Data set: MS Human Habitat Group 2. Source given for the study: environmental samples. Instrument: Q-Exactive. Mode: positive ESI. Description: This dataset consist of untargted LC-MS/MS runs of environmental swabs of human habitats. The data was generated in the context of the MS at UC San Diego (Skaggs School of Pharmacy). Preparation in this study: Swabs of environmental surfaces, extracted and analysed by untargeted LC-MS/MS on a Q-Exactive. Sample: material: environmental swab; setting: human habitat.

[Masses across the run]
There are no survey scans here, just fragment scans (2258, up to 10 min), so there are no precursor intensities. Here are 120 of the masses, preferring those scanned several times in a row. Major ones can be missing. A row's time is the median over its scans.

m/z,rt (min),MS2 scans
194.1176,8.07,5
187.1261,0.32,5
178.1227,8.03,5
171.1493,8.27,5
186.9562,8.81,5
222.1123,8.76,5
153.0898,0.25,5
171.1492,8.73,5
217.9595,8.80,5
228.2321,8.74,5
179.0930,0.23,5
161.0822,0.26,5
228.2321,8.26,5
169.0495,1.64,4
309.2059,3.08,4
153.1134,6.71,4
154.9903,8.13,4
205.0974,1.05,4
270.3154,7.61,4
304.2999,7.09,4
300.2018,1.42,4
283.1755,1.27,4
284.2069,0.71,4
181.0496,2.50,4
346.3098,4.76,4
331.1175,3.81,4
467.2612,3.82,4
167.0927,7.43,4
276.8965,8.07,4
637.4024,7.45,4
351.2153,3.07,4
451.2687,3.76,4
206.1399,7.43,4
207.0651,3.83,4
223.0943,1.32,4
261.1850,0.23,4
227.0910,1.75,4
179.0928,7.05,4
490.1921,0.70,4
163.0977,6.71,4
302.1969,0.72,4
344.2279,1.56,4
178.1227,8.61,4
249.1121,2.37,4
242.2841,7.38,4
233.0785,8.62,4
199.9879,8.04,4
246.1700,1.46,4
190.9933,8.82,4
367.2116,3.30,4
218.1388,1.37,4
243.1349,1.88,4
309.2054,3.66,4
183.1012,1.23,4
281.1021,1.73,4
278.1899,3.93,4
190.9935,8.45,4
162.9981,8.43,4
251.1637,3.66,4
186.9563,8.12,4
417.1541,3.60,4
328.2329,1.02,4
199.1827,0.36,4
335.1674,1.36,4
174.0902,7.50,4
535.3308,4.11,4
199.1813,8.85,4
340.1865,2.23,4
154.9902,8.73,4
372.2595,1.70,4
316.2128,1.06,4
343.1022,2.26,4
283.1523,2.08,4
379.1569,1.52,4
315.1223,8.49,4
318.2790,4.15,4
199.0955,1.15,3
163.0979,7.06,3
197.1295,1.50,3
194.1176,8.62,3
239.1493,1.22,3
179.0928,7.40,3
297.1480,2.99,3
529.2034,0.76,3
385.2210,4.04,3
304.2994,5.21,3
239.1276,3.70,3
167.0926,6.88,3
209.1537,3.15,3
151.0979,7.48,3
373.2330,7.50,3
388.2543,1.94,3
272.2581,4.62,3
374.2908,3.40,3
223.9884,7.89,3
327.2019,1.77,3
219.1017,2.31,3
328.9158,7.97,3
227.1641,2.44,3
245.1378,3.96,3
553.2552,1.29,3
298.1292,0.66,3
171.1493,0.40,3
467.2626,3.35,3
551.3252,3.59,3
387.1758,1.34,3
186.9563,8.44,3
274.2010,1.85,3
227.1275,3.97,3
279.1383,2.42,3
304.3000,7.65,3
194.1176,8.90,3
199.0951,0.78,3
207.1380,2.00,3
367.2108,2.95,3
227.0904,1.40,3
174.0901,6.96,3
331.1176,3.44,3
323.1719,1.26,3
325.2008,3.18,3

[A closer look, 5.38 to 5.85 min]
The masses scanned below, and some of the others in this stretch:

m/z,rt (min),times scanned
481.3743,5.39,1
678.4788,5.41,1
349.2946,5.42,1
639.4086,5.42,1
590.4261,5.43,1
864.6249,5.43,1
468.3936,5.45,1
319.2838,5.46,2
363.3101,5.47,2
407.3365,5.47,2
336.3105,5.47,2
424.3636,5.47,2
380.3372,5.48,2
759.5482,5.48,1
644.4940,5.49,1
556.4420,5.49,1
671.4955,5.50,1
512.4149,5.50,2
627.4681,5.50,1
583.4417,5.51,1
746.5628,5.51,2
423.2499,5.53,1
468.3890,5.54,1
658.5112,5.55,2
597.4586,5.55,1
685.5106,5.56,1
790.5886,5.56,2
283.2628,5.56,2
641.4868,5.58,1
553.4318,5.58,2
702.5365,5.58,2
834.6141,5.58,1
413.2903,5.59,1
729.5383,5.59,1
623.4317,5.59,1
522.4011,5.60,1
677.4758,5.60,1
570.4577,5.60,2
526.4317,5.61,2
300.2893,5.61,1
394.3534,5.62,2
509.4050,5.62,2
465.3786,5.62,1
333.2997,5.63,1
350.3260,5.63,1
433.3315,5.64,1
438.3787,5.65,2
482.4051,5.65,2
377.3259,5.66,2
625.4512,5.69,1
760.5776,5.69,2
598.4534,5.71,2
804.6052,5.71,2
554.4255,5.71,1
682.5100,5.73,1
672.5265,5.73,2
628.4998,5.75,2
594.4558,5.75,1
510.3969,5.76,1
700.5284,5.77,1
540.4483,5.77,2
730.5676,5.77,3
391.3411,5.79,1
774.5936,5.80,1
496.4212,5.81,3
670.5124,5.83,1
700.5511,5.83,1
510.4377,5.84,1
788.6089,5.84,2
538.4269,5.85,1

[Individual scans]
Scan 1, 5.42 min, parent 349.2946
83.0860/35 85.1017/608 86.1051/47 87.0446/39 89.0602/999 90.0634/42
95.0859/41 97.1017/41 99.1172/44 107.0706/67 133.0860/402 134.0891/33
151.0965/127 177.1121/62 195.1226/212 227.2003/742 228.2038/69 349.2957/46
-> Ion C19H41O5+, likely [M+H]+ of C19H40O5; structure open. Estimated probability 0.94. Likely class: Organooxygen compounds.
Fragment ions: m/z 85.1017 C6H13+ | m/z 95.0859 C7H11+ | m/z 97.1017 C7H13+ | m/z 99.1172 C7H15+ | m/z 107.0706 C4H11O3+ | m/z 151.0965 C6H15O4+ | m/z 195.1226 C8H19O5+ | m/z 349.2957 C19H41O5+ (precursor)

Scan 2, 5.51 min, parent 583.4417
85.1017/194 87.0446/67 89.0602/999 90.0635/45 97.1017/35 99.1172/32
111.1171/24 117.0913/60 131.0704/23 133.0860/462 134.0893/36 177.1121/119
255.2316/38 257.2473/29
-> Likely Polidocanol, CCCCCCCCCCCCOCCOCCOCCOCCOCCOCCOCCOCCOCCO or a close isomer (C30H62O10, [M+H]+). Estimated probability 0.83. Likely class: Organooxygen compounds.
Fragment ions: m/z 85.1017 C6H13+ | m/z 87.0446 C4H7O2+ | m/z 89.0602 C4H9O2+ | m/z 117.0913 C6H13O2+ | m/z 133.0860 C6H13O3+ | m/z 177.1121 C8H17O4+

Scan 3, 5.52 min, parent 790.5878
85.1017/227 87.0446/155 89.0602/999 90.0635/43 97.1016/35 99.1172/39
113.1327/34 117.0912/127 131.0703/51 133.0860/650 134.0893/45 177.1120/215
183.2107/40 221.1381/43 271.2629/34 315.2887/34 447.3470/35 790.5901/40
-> Ion C39H84NO14+, likely [M+NH4]+ of C39H80O14; structure open. Estimated probability 0.84.
Fragment ions: m/z 85.1017 C6H13+ | m/z 87.0446 C4H7O2+ | m/z 89.0602 C4H9O2+ | m/z 117.0912 C6H13O2+ | m/z 131.0703 C6H11O3+ | m/z 133.0860 C6H13O3+ | m/z 177.1120 C8H17O4+ | m/z 221.1381 C10H21O5+ | m/z 790.5901 C39H84NO14+ (precursor)
Structure candidates for C39H80O14 [M+NH4]+, most likely first: CCCCCCCCCCCCCOCCOCCOCCOCCOCCOCCOCCOCCOCCOCCOCCOCCOCCO: 45% | CC(C)CCCCCCCCCCOCCOCCOCCOCCOCCOCCOCCOCCOCCOCCOCCOCCOCCO: 5% | other: 50%

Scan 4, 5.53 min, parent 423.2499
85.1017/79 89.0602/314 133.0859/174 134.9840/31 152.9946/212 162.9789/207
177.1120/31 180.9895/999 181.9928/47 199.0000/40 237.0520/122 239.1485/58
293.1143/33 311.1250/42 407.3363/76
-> [M+H]+ of C20H39O7P, probably dibutyl 2-dibutoxyphosphorylbutanedioate, CCCCOC(=O)CC(C(=O)OCCCC)P(=O)(OCCCC)OCCCC. Estimated probability 0.73.
Fragment ions: m/z 85.1017 C6H13+ | m/z 89.0602 C4H9O2+ | m/z 133.0859 C6H13O3+ | m/z 152.9946 C3H6O5P+ | m/z 162.9789 C4H4O5P+ | m/z 180.9895 C4H6O6P+ | m/z 237.0520 C8H14O6P+ | m/z 311.1250 C12H24O7P+
Structure candidates for C20H39O7P [M+H]+, most likely first: dibutyl 2-dibutoxyphosphorylbutanedioate, CCCCOC(=O)CC(C(=O)OCCCC)P(=O)(OCCCC)OCCCC: 73% | other: 27%

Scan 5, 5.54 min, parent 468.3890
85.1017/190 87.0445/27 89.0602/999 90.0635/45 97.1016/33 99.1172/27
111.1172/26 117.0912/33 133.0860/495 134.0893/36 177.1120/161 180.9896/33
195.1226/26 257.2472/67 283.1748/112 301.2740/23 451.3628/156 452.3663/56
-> Ion C24H54NO7+, likely [M+NH4]+ of C24H50O7; structure open. Estimated probability 0.81. Likely class: Organooxygen compounds.
Fragment ions: m/z 85.1017 C6H13+ | m/z 257.2472 C16H33O2+ | m/z 283.1748 C12H27O7+ | m/z 451.3628 C24H51O7+ (loss of NH3)
Structure candidates for C24H50O7 [M+NH4]+, most likely first: Hexaethylene glycol monododecyl ether, CCCCCCCCCCCCOCCOCCOCCOCCOCCOCCO: 24% | CCCCCCCCCCC(C)OCCOCCOCCOCCOCCOCCO (in silico): 5% | other: 71%

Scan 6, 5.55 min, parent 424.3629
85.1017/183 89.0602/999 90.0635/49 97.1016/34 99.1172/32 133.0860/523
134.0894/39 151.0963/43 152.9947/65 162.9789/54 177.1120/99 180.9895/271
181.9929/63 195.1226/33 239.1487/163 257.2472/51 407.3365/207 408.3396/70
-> [M+NH4]+ of C22H46O6; a weak lead is Laureth-5, CCCCCCCCCCCCOCCOCCOCCOCCOCCO or something close to it. Estimated probability 0.58. Likely class: Organooxygen compounds.
Fragment ions: m/z 85.1017 C6H13+ | m/z 151.0963 C6H15O4+ | m/z 239.1487 C10H23O6+ | m/z 407.3365 C22H47O6+ (loss of NH3)

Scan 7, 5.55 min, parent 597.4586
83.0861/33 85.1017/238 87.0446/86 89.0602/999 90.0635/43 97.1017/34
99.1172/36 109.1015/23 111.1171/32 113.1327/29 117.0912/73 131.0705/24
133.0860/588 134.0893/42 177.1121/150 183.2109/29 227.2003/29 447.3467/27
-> Best ion formula, uncertain: C31H65O10+. This scan alone may not settle the call. Estimated probability 0.76.
Fragment ions: m/z 85.1017 C6H13+ | m/z 87.0446 C4H7O2+ | m/z 89.0602 C4H9O2+ | m/z 117.0912 C6H13O2+ | m/z 133.0860 C6H13O3+ | m/z 177.1121 C8H17O4+

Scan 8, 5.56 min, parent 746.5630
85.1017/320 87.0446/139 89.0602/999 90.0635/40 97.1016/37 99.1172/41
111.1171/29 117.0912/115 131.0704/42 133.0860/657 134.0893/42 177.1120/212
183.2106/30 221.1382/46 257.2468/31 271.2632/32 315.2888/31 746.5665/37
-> [M+NH4]+ of C37H76O13; a weak lead is CCCCCCCCCCCCCOCCOCCOCCOCCOCCOCCOCCOCCOCCOCCOCCOCCO or something close to it. Estimated probability 0.51.
Fragment ions: m/z 85.1017 C6H13+ | m/z 87.0446 C4H7O2+ | m/z 89.0602 C4H9O2+ | m/z 99.1172 C7H15+ | m/z 117.0912 C6H13O2+ | m/z 131.0704 C6H11O3+ | m/z 133.0860 C6H13O3+ | m/z 177.1120 C8H17O4+ | m/z 221.1382 C10H21O5+ | m/z 746.5665 C37H80NO13+ (precursor)
Structure candidates for C37H76O13 [M+NH4]+, most likely first: CCCCCCCCCCCCCOCCOCCOCCOCCOCCOCCOCCOCCOCCOCCOCCOCCO: 37% | CC(C)CCCCCCCCCCOCCOCCOCCOCCOCCOCCOCCOCCOCCOCCOCCOCCO: 4% | other: 59%

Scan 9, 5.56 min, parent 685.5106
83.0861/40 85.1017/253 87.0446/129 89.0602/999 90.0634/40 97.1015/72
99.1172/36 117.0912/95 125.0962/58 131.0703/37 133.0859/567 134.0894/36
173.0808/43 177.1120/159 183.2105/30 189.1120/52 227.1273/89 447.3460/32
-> Ion C35H73O12+, likely [M+H]+ of C35H72O12; structure open. Estimated probability 0.88. Likely class: Organooxygen compounds. This scan alone may not settle the call.
Fragment ions: m/z 83.0861 C6H11+ | m/z 85.1017 C6H13+ | m/z 87.0446 C4H7O2+ | m/z 89.0602 C4H9O2+ | m/z 97.1015 C7H13+ | m/z 117.0912 C6H13O2+ | m/z 133.0859 C6H13O3+ | m/z 173.0808 C8H13O4+ | m/z 177.1120 C8H17O4+ | m/z 189.1120 C9H17O4+ | m/z 227.1273 C12H19O4+

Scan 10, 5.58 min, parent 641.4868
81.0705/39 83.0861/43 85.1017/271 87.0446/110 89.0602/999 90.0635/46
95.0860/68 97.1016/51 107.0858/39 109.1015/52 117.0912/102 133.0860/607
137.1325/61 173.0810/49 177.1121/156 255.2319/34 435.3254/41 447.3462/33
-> Best ion formula, uncertain: C33H69O11+. This scan alone may not settle the call. Estimated probability 0.70.
Fragment ions: m/z 83.0861 C6H11+ | m/z 85.1017 C6H13+ | m/z 87.0446 C4H7O2+ | m/z 89.0602 C4H9O2+ | m/z 95.0860 C7H11+ | m/z 97.1016 C7H13+ | m/z 109.1015 C8H13+ | m/z 117.0912 C6H13O2+ | m/z 133.0860 C6H13O3+ | m/z 137.1325 C10H17+ | m/z 173.0810 C8H13O4+ | m/z 177.1121 C8H17O4+
Structure candidates for C33H68O11 [M+H]+, most likely first: C13-Alcohol-10-ethoxylate, CCCCCCCCCCCCCOCCOCCOCCOCCOCCOCCOCCOCCOCCOCCO: 10% | other: 90%

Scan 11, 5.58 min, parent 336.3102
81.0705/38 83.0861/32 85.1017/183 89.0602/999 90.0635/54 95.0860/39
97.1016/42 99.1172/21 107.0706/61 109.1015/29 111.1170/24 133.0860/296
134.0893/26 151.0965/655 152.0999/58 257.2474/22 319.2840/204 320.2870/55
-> Likely Triethylene Glycol Monododecyl Ether, CCCCCCCCCCCCOCCOCCOCCO or a close isomer (C18H38O4, [M+NH4]+). Estimated probability 0.72. Likely class: Organooxygen compounds.
Fragment ions: m/z 85.1017 C6H13+ | m/z 97.1016 C7H13+ | m/z 107.0706 C4H11O3+ | m/z 151.0965 C6H15O4+ | m/z 319.2840 C18H39O4+ (loss of NH3)

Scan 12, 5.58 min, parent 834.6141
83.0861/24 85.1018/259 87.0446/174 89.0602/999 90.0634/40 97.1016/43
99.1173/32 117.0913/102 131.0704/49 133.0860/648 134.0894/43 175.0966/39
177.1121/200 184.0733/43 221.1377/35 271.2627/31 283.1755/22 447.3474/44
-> [M+NH4]+ of C41H84O15; a weak lead is CCCCCCCCCCCCCOCCOCCOCCOCCOCCOCCOCCOCCOCCOCCOCCOCCOCCOCCO or something close to it. Estimated probability 0.51. Likely class: Organooxygen compounds.
Fragment ions: m/z 85.1018 C6H13+ | m/z 87.0446 C4H7O2+ | m/z 89.0602 C4H9O2+ | m/z 97.1016 C7H13+ | m/z 117.0913 C6H13O2+ | m/z 131.0704 C6H11O3+ | m/z 133.0860 C6H13O3+ | m/z 177.1121 C8H17O4+ | m/z 447.3474 C28H47O4+
Structure candidates for C41H84O15 [M+NH4]+, most likely first: CCCCCCCCCCCCCOCCOCCOCCOCCOCCOCCOCCOCCOCCOCCOCCOCCOCCOCCO: 37% | CC(C)CCCCCCCCCCOCCOCCOCCOCCOCCOCCOCCOCCOCCOCCOCCOCCOCCOCCO: 5% | other: 58%

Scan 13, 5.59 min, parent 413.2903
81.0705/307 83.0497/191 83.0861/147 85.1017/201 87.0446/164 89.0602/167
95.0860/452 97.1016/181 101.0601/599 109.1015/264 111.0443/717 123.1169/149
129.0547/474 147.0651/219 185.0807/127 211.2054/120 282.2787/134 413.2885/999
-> Best ion formula, uncertain: C23H41O6+.
Fragment ions: m/z 81.0705 C6H9+ | m/z 83.0497 C5H7O+ | m/z 83.0861 C6H11+ | m/z 85.1017 C6H13+ | m/z 87.0446 C4H7O2+ | m/z 95.0860 C7H11+ | m/z 97.1016 C7H13+ | m/z 101.0601 C5H9O2+ | m/z 109.1015 C8H13+ | m/z 111.0443 C6H7O2+ | m/z 123.1169 C9H15+ | m/z 129.0547 C6H9O3+ | m/z 147.0651 C6H11O4+ | m/z 185.0807 C9H13O4+ | m/z 211.2054 C14H27O+ | m/z 413.2885 C23H41O6+ (precursor)

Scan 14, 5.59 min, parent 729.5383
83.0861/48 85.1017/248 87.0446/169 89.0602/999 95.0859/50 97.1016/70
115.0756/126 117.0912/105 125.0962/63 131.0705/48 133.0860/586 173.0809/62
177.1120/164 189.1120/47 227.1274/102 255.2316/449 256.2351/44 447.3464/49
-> Appears at about the same time as scan 8, and together they fit one molecule, C37H76O13, as [M+NH4]+ there and [M+H]+ here. Going by this scan only: Fragments with one fitting formula: 117.0912 C6H13O2+, 115.0756 C6H11O2+, 97.1016 C7H13+, 89.0602 C4H9O2+, 87.0446 C4H7O2+, 85.1017 C6H13+.

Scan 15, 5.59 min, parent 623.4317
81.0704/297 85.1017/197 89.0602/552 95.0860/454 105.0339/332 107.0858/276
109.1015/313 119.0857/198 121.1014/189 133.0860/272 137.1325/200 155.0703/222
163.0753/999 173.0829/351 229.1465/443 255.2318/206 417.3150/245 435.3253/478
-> Composition C39H59O6+; not identified further. This scan alone may not settle the call. Estimated probability 0.92.
Fragment ions: m/z 81.0704 C6H9+ | m/z 85.1017 C6H13+ | m/z 95.0860 C7H11+ | m/z 105.0339 C7H5O+ | m/z 107.0858 C8H11+ | m/z 109.1015 C8H13+ | m/z 119.0857 C9H11+ | m/z 121.1014 C9H13+ | m/z 137.1325 C10H17+ | m/z 155.0703 C8H11O3+ | m/z 163.0753 C10H11O2+ | m/z 255.2318 C16H31O2+ | m/z 417.3150 C30H41O+ | m/z 435.3253 C30H43O2+

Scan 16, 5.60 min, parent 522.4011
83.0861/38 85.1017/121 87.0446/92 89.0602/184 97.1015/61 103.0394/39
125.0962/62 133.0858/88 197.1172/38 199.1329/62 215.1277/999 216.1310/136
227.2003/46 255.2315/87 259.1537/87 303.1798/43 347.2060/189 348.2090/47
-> Fragments with one fitting formula: 97.1015 C7H13+, 89.0602 C4H9O2+, 87.0446 C4H7O2+, 85.1017 C6H13+. Formula candidates: C27H56NO8+ 0.46.

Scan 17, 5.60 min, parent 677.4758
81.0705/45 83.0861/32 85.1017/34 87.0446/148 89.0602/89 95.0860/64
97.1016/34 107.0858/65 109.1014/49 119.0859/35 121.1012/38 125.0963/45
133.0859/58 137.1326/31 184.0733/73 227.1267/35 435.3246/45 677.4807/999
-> Fragments with one fitting formula: 137.1326 C10H17+, 121.1012 C9H13+, 119.0859 C9H11+, 109.1014 C8H13+, 107.0858 C8H11+, 97.1016 C7H13+, 95.0860 C7H11+, 89.0602 C4H9O2+, 87.0446 C4H7O2+, 85.1017 C6H13+, 83.0861 C6H11+, 81.0705 C6H9+.

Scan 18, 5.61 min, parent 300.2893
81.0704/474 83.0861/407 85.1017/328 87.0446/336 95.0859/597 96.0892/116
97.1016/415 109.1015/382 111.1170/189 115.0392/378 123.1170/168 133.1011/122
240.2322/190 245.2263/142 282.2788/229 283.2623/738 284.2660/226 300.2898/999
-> Level 3: related to the [M+H]+ ion of Heptadecanoyl Ethanolamide, CCCCCCCCCCCCCCCCC(=O)NCCO, with -CH2 (-14.0157 Da). Ion C18H38NO2+, neutral C18H37NO2. Likely change: one CH2 fewer (demethylated form or lower homolog). Treat the relationship as a lead only.
Fragment ions: m/z 81.0704 C6H9+ | m/z 83.0861 C6H11+ | m/z 85.1017 C6H13+ | m/z 95.0859 C7H11+ | m/z 97.1016 C7H13+ | m/z 109.1015 C8H13+ | m/z 111.1170 C8H15+ | m/z 123.1170 C9H15+ | m/z 133.1011 C10H13+ | m/z 282.2788 C18H36NO+ (loss of H2O) | m/z 283.2623 C18H35O2+ (loss of NH3) | m/z 300.2898 C18H38NO2+ (precursor)

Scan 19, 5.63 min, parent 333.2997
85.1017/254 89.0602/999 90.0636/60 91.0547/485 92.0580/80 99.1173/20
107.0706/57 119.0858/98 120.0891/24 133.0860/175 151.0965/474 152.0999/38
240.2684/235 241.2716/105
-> [M+H]+ of C19H40O4; a weak lead is 2-[2-(2-tridecoxyethoxy)ethoxy]ethanol, CCCCCCCCCCCCCOCCOCCOCCO or something close to it. Estimated probability 0.62. Likely class: Organooxygen compounds.
Fragment ions: m/z 85.1017 C6H13+ | m/z 91.0547 C7H7+ | m/z 107.0706 C4H11O3+ | m/z 119.0858 C9H11+ | m/z 151.0965 C6H15O4+

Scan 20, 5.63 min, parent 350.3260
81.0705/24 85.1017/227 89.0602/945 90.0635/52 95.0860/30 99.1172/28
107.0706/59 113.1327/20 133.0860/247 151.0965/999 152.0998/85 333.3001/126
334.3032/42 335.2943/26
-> Elutes with scan 19, and together they fit one molecule, C19H40O4, as [M+H]+ there and [M+NH4]+ here. [M+NH4]+ of C19H40O4; a weak lead is 2-[2-(2-tridecoxyethoxy)ethoxy]ethanol, CCCCCCCCCCCCCOCCOCCOCCO or something close to it. Estimated probability 0.56. Likely class: Organooxygen compounds.
Fragment ions: m/z 85.1017 C6H13+ | m/z 107.0706 C4H11O3+ | m/z 151.0965 C6H15O4+ | m/z 333.3001 C19H41O4+ (loss of NH3)

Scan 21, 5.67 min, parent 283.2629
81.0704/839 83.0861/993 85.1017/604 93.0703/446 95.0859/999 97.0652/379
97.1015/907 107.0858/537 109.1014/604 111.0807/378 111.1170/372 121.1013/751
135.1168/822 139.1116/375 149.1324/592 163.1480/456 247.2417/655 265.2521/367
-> Comes out with scan 18, and together they fit one molecule, C18H37NO2, as [M+H]+ there and [M+H-NH3]+ here. From this scan alone: Level 3: C18H34O2 | [M+H]+ | FA 18:1 or isomer.
Fragment ions: m/z 81.0704 C6H9+ | m/z 83.0861 C6H11+ | m/z 85.1017 C6H13+ | m/z 93.0703 C7H9+ | m/z 95.0859 C7H11+ | m/z 97.0652 C6H9O+ | m/z 97.1015 C7H13+ | m/z 107.0858 C8H11+ | m/z 109.1014 C8H13+ | m/z 111.0807 C7H11O+ | m/z 111.1170 C8H15+ | m/z 121.1013 C9H13+ | m/z 135.1168 C10H15+ | m/z 139.1116 C9H15O+ | m/z 149.1324 C11H17+ | m/z 247.2417 C18H31+ (loss of 2 H2O) | m/z 265.2521 C18H33O+ (loss of H2O)

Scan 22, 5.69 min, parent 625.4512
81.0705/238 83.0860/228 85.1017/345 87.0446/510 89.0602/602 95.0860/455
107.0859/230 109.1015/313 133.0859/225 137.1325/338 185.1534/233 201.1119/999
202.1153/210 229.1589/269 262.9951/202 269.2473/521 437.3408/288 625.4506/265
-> Composition C32H65O11+; not identified further. Another ion of the same compound would help confirm this. Estimated probability 0.94.
Fragment ions: m/z 81.0705 C6H9+ | m/z 83.0860 C6H11+ | m/z 85.1017 C6H13+ | m/z 87.0446 C4H7O2+ | m/z 89.0602 C4H9O2+ | m/z 95.0860 C7H11+ | m/z 107.0859 C8H11+ | m/z 109.1015 C8H13+ | m/z 133.0859 C6H13O3+ | m/z 137.1325 C10H17+ | m/z 185.1534 C11H21O2+ | m/z 201.1119 C10H17O4+ | m/z 229.1589 C16H21O+ | m/z 269.2473 C17H33O2+ | m/z 625.4506 C32H65O11+ (precursor)

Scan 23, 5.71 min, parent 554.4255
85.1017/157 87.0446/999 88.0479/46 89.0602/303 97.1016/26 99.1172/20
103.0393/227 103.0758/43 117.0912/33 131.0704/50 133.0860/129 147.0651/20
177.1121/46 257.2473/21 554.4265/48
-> Ion C28H60NO9+, likely [M+NH4]+ of C28H56O9; structure open. Estimated probability 0.97.
Fragment ions: m/z 85.1017 C6H13+ | m/z 87.0446 C4H7O2+ | m/z 89.0602 C4H9O2+ | m/z 103.0393 C4H7O3+ | m/z 103.0758 C5H11O2+ | m/z 131.0704 C6H11O3+ | m/z 133.0860 C6H13O3+ | m/z 177.1121 C8H17O4+ | m/z 554.4265 C28H60NO9+ (precursor)

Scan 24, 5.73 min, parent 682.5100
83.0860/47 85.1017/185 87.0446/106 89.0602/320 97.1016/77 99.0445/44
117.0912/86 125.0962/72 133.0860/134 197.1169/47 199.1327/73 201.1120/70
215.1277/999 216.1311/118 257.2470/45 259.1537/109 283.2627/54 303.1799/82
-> Ion C35H72NO11+, likely [M+NH4]+ of C35H68O11; structure open. Estimated probability 0.86.
Fragment ions: m/z 83.0860 C6H11+ | m/z 85.1017 C6H13+ | m/z 87.0446 C4H7O2+ | m/z 89.0602 C4H9O2+ | m/z 97.1016 C7H13+ | m/z 99.0445 C5H7O2+ | m/z 117.0912 C6H13O2+ | m/z 133.0860 C6H13O3+ | m/z 197.1169 C11H17O3+ | m/z 199.1327 C11H19O3+ | m/z 201.1120 C10H17O4+ | m/z 215.1277 C11H19O4+ | m/z 257.2470 C16H33O2+ | m/z 259.1537 C13H23O5+ | m/z 283.2627 C18H35O2+ | m/z 303.1799 C15H27O6+

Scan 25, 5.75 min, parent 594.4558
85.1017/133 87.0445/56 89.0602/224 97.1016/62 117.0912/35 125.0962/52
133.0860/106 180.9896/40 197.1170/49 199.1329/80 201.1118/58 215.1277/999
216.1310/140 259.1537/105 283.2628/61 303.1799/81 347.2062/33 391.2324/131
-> Ion C31H64NO9+, likely [M+NH4]+ of C31H60O9; structure open. Estimated probability 0.86.
Fragment ions: m/z 85.1017 C6H13+ | m/z 87.0445 C4H7O2+ | m/z 97.1016 C7H13+ | m/z 197.1170 C11H17O3+ | m/z 199.1329 C11H19O3+ | m/z 201.1118 C10H17O4+ | m/z 215.1277 C11H19O4+ | m/z 259.1537 C13H23O5+ | m/z 283.2628 C18H35O2+ | m/z 303.1799 C15H27O6+

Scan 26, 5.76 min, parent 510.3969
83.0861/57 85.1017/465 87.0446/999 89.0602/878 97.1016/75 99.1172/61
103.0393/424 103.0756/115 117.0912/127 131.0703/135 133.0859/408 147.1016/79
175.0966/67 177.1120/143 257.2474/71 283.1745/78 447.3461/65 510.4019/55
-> Ion C26H56NO8+, likely [M+NH4]+ of C26H52O8; structure open. Estimated probability 0.94.
Fragment ions: m/z 83.0861 C6H11+ | m/z 85.1017 C6H13+ | m/z 87.0446 C4H7O2+ | m/z 89.0602 C4H9O2+ | m/z 97.1016 C7H13+ | m/z 99.1172 C7H15+ | m/z 103.0393 C4H7O3+ | m/z 103.0756 C5H11O2+ | m/z 117.0912 C6H13O2+ | m/z 131.0703 C6H11O3+ | m/z 133.0859 C6H13O3+ | m/z 147.1016 C7H15O3+ | m/z 175.0966 C8H15O4+ | m/z 177.1120 C8H17O4+ | m/z 257.2474 C16H33O2+ | m/z 283.1745 C12H27O7+ | m/z 510.4019 C26H56NO8+ (precursor)
Structure candidates for C26H52O8 [M+NH4]+, most likely first: CCCCCCCCCCCCCCOCCOCCOCCOCCOCCOCC(=O)O: 13% | other: 87%

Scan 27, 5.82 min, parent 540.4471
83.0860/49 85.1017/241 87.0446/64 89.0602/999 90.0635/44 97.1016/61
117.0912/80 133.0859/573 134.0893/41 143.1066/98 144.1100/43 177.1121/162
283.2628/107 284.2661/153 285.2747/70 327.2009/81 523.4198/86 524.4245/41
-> [M+NH4]+ of C28H58O8; a weak lead is CCCCCCCCCCCCCCOCCOCCOCCOCCOCCOCCOCCO or something close to it. Estimated probability 0.52. Likely class: Organooxygen compounds.
Fragment ions: m/z 83.0860 C6H11+ | m/z 85.1017 C6H13+ | m/z 87.0446 C4H7O2+ | m/z 97.1016 C7H13+ | m/z 117.0912 C6H13O2+ | m/z 143.1066 C8H15O2+ | m/z 283.2628 C18H35O2+ | m/z 327.2009 C14H31O8+ | m/z 523.4198 C28H59O8+ (loss of NH3)

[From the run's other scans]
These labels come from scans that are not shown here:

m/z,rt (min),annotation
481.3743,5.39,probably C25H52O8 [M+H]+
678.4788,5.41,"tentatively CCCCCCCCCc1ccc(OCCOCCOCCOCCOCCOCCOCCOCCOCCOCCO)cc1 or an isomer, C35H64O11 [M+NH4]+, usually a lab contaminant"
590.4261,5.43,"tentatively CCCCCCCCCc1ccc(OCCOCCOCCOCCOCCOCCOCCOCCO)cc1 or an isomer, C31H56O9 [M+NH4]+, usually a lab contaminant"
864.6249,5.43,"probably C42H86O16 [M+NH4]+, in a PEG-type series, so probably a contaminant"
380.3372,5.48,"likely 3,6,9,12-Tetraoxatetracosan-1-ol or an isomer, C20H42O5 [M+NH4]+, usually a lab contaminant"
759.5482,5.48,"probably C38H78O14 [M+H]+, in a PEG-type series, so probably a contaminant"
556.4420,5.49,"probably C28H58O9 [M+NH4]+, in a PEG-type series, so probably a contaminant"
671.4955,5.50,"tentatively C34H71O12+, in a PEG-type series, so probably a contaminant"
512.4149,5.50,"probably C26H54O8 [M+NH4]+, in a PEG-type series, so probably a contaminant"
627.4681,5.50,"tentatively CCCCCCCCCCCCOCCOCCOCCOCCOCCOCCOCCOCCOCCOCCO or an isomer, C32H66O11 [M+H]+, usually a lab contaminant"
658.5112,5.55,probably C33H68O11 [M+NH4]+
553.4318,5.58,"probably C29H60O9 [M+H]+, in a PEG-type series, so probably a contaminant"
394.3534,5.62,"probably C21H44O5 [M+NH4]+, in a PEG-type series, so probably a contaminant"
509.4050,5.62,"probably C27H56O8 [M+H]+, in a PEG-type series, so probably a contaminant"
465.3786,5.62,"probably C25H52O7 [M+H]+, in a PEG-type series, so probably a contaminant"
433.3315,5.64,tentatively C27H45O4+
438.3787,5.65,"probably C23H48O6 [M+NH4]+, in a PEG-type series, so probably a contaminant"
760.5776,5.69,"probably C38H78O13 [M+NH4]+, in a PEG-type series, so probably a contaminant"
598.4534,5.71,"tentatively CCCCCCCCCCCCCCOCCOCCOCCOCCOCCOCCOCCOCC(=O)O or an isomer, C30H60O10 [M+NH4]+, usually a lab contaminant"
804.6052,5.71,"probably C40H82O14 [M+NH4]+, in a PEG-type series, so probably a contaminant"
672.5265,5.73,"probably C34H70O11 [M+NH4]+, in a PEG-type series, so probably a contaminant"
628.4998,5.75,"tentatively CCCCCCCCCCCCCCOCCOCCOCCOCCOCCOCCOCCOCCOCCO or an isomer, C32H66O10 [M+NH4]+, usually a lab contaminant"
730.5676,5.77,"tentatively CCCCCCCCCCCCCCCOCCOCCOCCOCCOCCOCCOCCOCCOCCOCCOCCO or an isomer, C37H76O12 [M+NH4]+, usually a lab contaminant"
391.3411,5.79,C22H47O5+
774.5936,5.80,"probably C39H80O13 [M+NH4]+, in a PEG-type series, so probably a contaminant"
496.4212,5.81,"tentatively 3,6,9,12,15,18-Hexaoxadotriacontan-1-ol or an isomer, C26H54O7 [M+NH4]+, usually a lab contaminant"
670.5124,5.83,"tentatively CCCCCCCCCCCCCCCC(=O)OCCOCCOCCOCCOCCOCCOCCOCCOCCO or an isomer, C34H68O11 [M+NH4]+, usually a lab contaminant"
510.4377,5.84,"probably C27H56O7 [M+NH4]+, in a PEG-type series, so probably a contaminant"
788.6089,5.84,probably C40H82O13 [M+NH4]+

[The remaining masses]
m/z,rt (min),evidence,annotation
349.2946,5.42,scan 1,probably C19H40O5 [M+H]+
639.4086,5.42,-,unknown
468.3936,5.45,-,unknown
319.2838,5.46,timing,"probably [M+H]+ of the molecule that gives 336.3105 (likely Triethylene Glycol Monododecyl Ether or an isomer), usually a lab contaminant"
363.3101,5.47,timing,"probably [M+H]+ of the molecule that gives 380.3372 (likely 3,6,9,12-Tetraoxatetracosan-1-ol or an isomer), usually a lab contaminant"
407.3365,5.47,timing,"probably [M+H]+ of the molecule that gives 424.3636 (tentatively Laureth-5 or an isomer), usually a lab contaminant"
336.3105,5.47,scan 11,"likely Triethylene Glycol Monododecyl Ether or an isomer, C18H38O4 [M+NH4]+, usually a lab contaminant"
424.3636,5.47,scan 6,"tentatively Laureth-5 or an isomer, C22H46O6 [M+NH4]+, usually a lab contaminant"
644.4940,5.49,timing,"probably [M+NH4]+ of the molecule that gives 627.4681 (tentatively CCCCCCCCCCCCOCCOCCOCCOCCOCCOCCOCCOCCOCCOCCO or an isomer), usually a lab contaminant"
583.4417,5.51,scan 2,"likely Polidocanol or an isomer, C30H62O10 [M+H]+, usually a lab contaminant"
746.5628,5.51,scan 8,"tentatively CCCCCCCCCCCCCOCCOCCOCCOCCOCCOCCOCCOCCOCCOCCOCCOCCO or an isomer, C37H76O13 [M+NH4]+, usually a lab contaminant"
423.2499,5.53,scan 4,"likely dibutyl 2-dibutoxyphosphorylbutanedioate, C20H39O7P [M+H]+, usually a lab contaminant"
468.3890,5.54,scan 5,"probably C24H50O7 [M+NH4]+, in a PEG-type series, so probably a contaminant"
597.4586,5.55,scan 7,"tentatively C31H65O10+, in a PEG-type series, so probably a contaminant"
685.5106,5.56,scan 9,"probably C35H72O12 [M+H]+, in a PEG-type series, so probably a contaminant"
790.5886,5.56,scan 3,probably C39H80O14 [M+NH4]+
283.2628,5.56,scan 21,"tentatively FA 18:1 or an isomer, C18H34O2 [M+H]+"
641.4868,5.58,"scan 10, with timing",probably [M+H]+ of the molecule that gives 658.5112 (C33H68O11)
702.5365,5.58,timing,"probably [M+NH4]+ of the molecule that gives 685.5106 (C35H72O12), in a PEG-type series, so probably a contaminant"
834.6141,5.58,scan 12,"tentatively CCCCCCCCCCCCCOCCOCCOCCOCCOCCOCCOCCOCCOCCOCCOCCOCCOCCOCCO or an isomer, C41H84O15 [M+NH4]+, usually a lab contaminant"
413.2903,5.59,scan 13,tentatively C23H41O6+
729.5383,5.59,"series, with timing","probably [M+H]+ of the molecule that gives 746.5628 (C37H76O13), usually a lab contaminant"
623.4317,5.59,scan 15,probably C39H59O6+
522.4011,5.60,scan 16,unknown
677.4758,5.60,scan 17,unknown
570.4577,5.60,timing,"probably [M+NH4]+ of the molecule that gives 553.4318 (C29H60O9), in a PEG-type series, so probably a contaminant"
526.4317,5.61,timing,"probably [M+NH4]+ of the molecule that gives 509.4050 (C27H56O8), in a PEG-type series, so probably a contaminant"
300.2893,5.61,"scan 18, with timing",probably [M+NH4]+ of the molecule that gives 283.2628 (tentatively FA 18:1 or an isomer)
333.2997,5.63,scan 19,"tentatively 2-[2-(2-tridecoxyethoxy)ethoxy]ethanol or an isomer, C19H40O4 [M+H]+, usually a lab contaminant"
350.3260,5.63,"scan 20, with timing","probably [M+NH4]+ of the molecule that gives 333.2997 (tentatively 2-[2-(2-tridecoxyethoxy)ethoxy]ethanol or an isomer), usually a lab contaminant"
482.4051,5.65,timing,"probably [M+NH4]+ of the molecule that gives 465.3786 (C25H52O7), in a PEG-type series, so probably a contaminant"
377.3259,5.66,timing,"probably [M+H]+ of the molecule that gives 394.3534 (C21H44O5), in a PEG-type series, so probably a contaminant"
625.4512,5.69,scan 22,probably C32H65O11+
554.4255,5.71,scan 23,probably C28H56O9 [M+NH4]+
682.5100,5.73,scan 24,probably C35H68O11 [M+NH4]+
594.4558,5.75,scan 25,probably C31H60O9 [M+NH4]+
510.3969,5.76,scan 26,probably C26H52O8 [M+NH4]+
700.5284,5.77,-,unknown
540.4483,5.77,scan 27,"tentatively CCCCCCCCCCCCCCOCCOCCOCCOCCOCCOCCOCCO or an isomer, C28H58O8 [M+NH4]+, usually a lab contaminant"
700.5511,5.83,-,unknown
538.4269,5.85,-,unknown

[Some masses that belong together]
- At 5.47 min, 2 masses probably come from one molecule, likely Triethylene Glycol Monododecyl Ether or an isomer (C18H38O4), usually a lab contaminant: 336.3105 [M+NH4]+ and 319.2838 [M+H]+.
- At 5.47 min, 2 masses probably come from one molecule, tentatively Laureth-5 or an isomer (C22H46O6), usually a lab contaminant: 424.3636 [M+NH4]+ and 407.3365 [M+H]+.
- At 5.48 min, 2 masses probably come from one molecule, likely 3,6,9,12-Tetraoxatetracosan-1-ol or an isomer (C20H42O5), usually a lab contaminant: 380.3372 [M+NH4]+ and 363.3101 [M+H]+.
- At 5.50 min, 2 masses probably come from one molecule, tentatively CCCCCCCCCCCCOCCOCCOCCOCCOCCOCCOCCOCCOCCOCCO or an isomer (C32H66O11), usually a lab contaminant: 627.4681 [M+H]+ and 644.4940 [M+NH4]+.
- At 5.51 min, 2 masses probably come from one molecule, tentatively CCCCCCCCCCCCCOCCOCCOCCOCCOCCOCCOCCOCCOCCOCCOCCOCCO or an isomer (C37H76O13), usually a lab contaminant: 746.5628 [M+NH4]+ and 729.5383 [M+H]+.
- At 5.55 min, 2 masses probably come from one molecule, C33H68O11: 658.5112 [M+NH4]+ and 641.4868 [M+H]+.
- At 5.56 min, 2 masses probably come from one molecule, C35H72O12, in a PEG-type series, so probably a contaminant: 685.5106 [M+H]+ and 702.5365 [M+NH4]+.
- At 5.56 min, 2 masses probably come from one molecule, tentatively FA 18:1 or an isomer (C18H34O2): 283.2628 [M+H]+ and 300.2893 [M+NH4]+.
- At 5.58 min, 2 masses probably come from one molecule, C29H60O9, in a PEG-type series, so probably a contaminant: 553.4318 [M+H]+ and 570.4577 [M+NH4]+.
- At 5.62 min, 2 masses probably come from one molecule, C21H44O5, in a PEG-type series, so probably a contaminant: 394.3534 [M+NH4]+ and 377.3259 [M+H]+.
- At 5.62 min, 2 masses probably come from one molecule, C27H56O8, in a PEG-type series, so probably a contaminant: 509.4050 [M+H]+ and 526.4317 [M+NH4]+.
- At 5.62 min, 2 masses probably come from one molecule, C25H52O7, in a PEG-type series, so probably a contaminant: 465.3786 [M+H]+ and 482.4051 [M+NH4]+.
- At 5.63 min, 2 masses probably come from one molecule, tentatively 2-[2-(2-tridecoxyethoxy)ethoxy]ethanol or an isomer (C19H40O4), usually a lab contaminant: 333.2997 [M+H]+ and 350.3260 [M+NH4]+.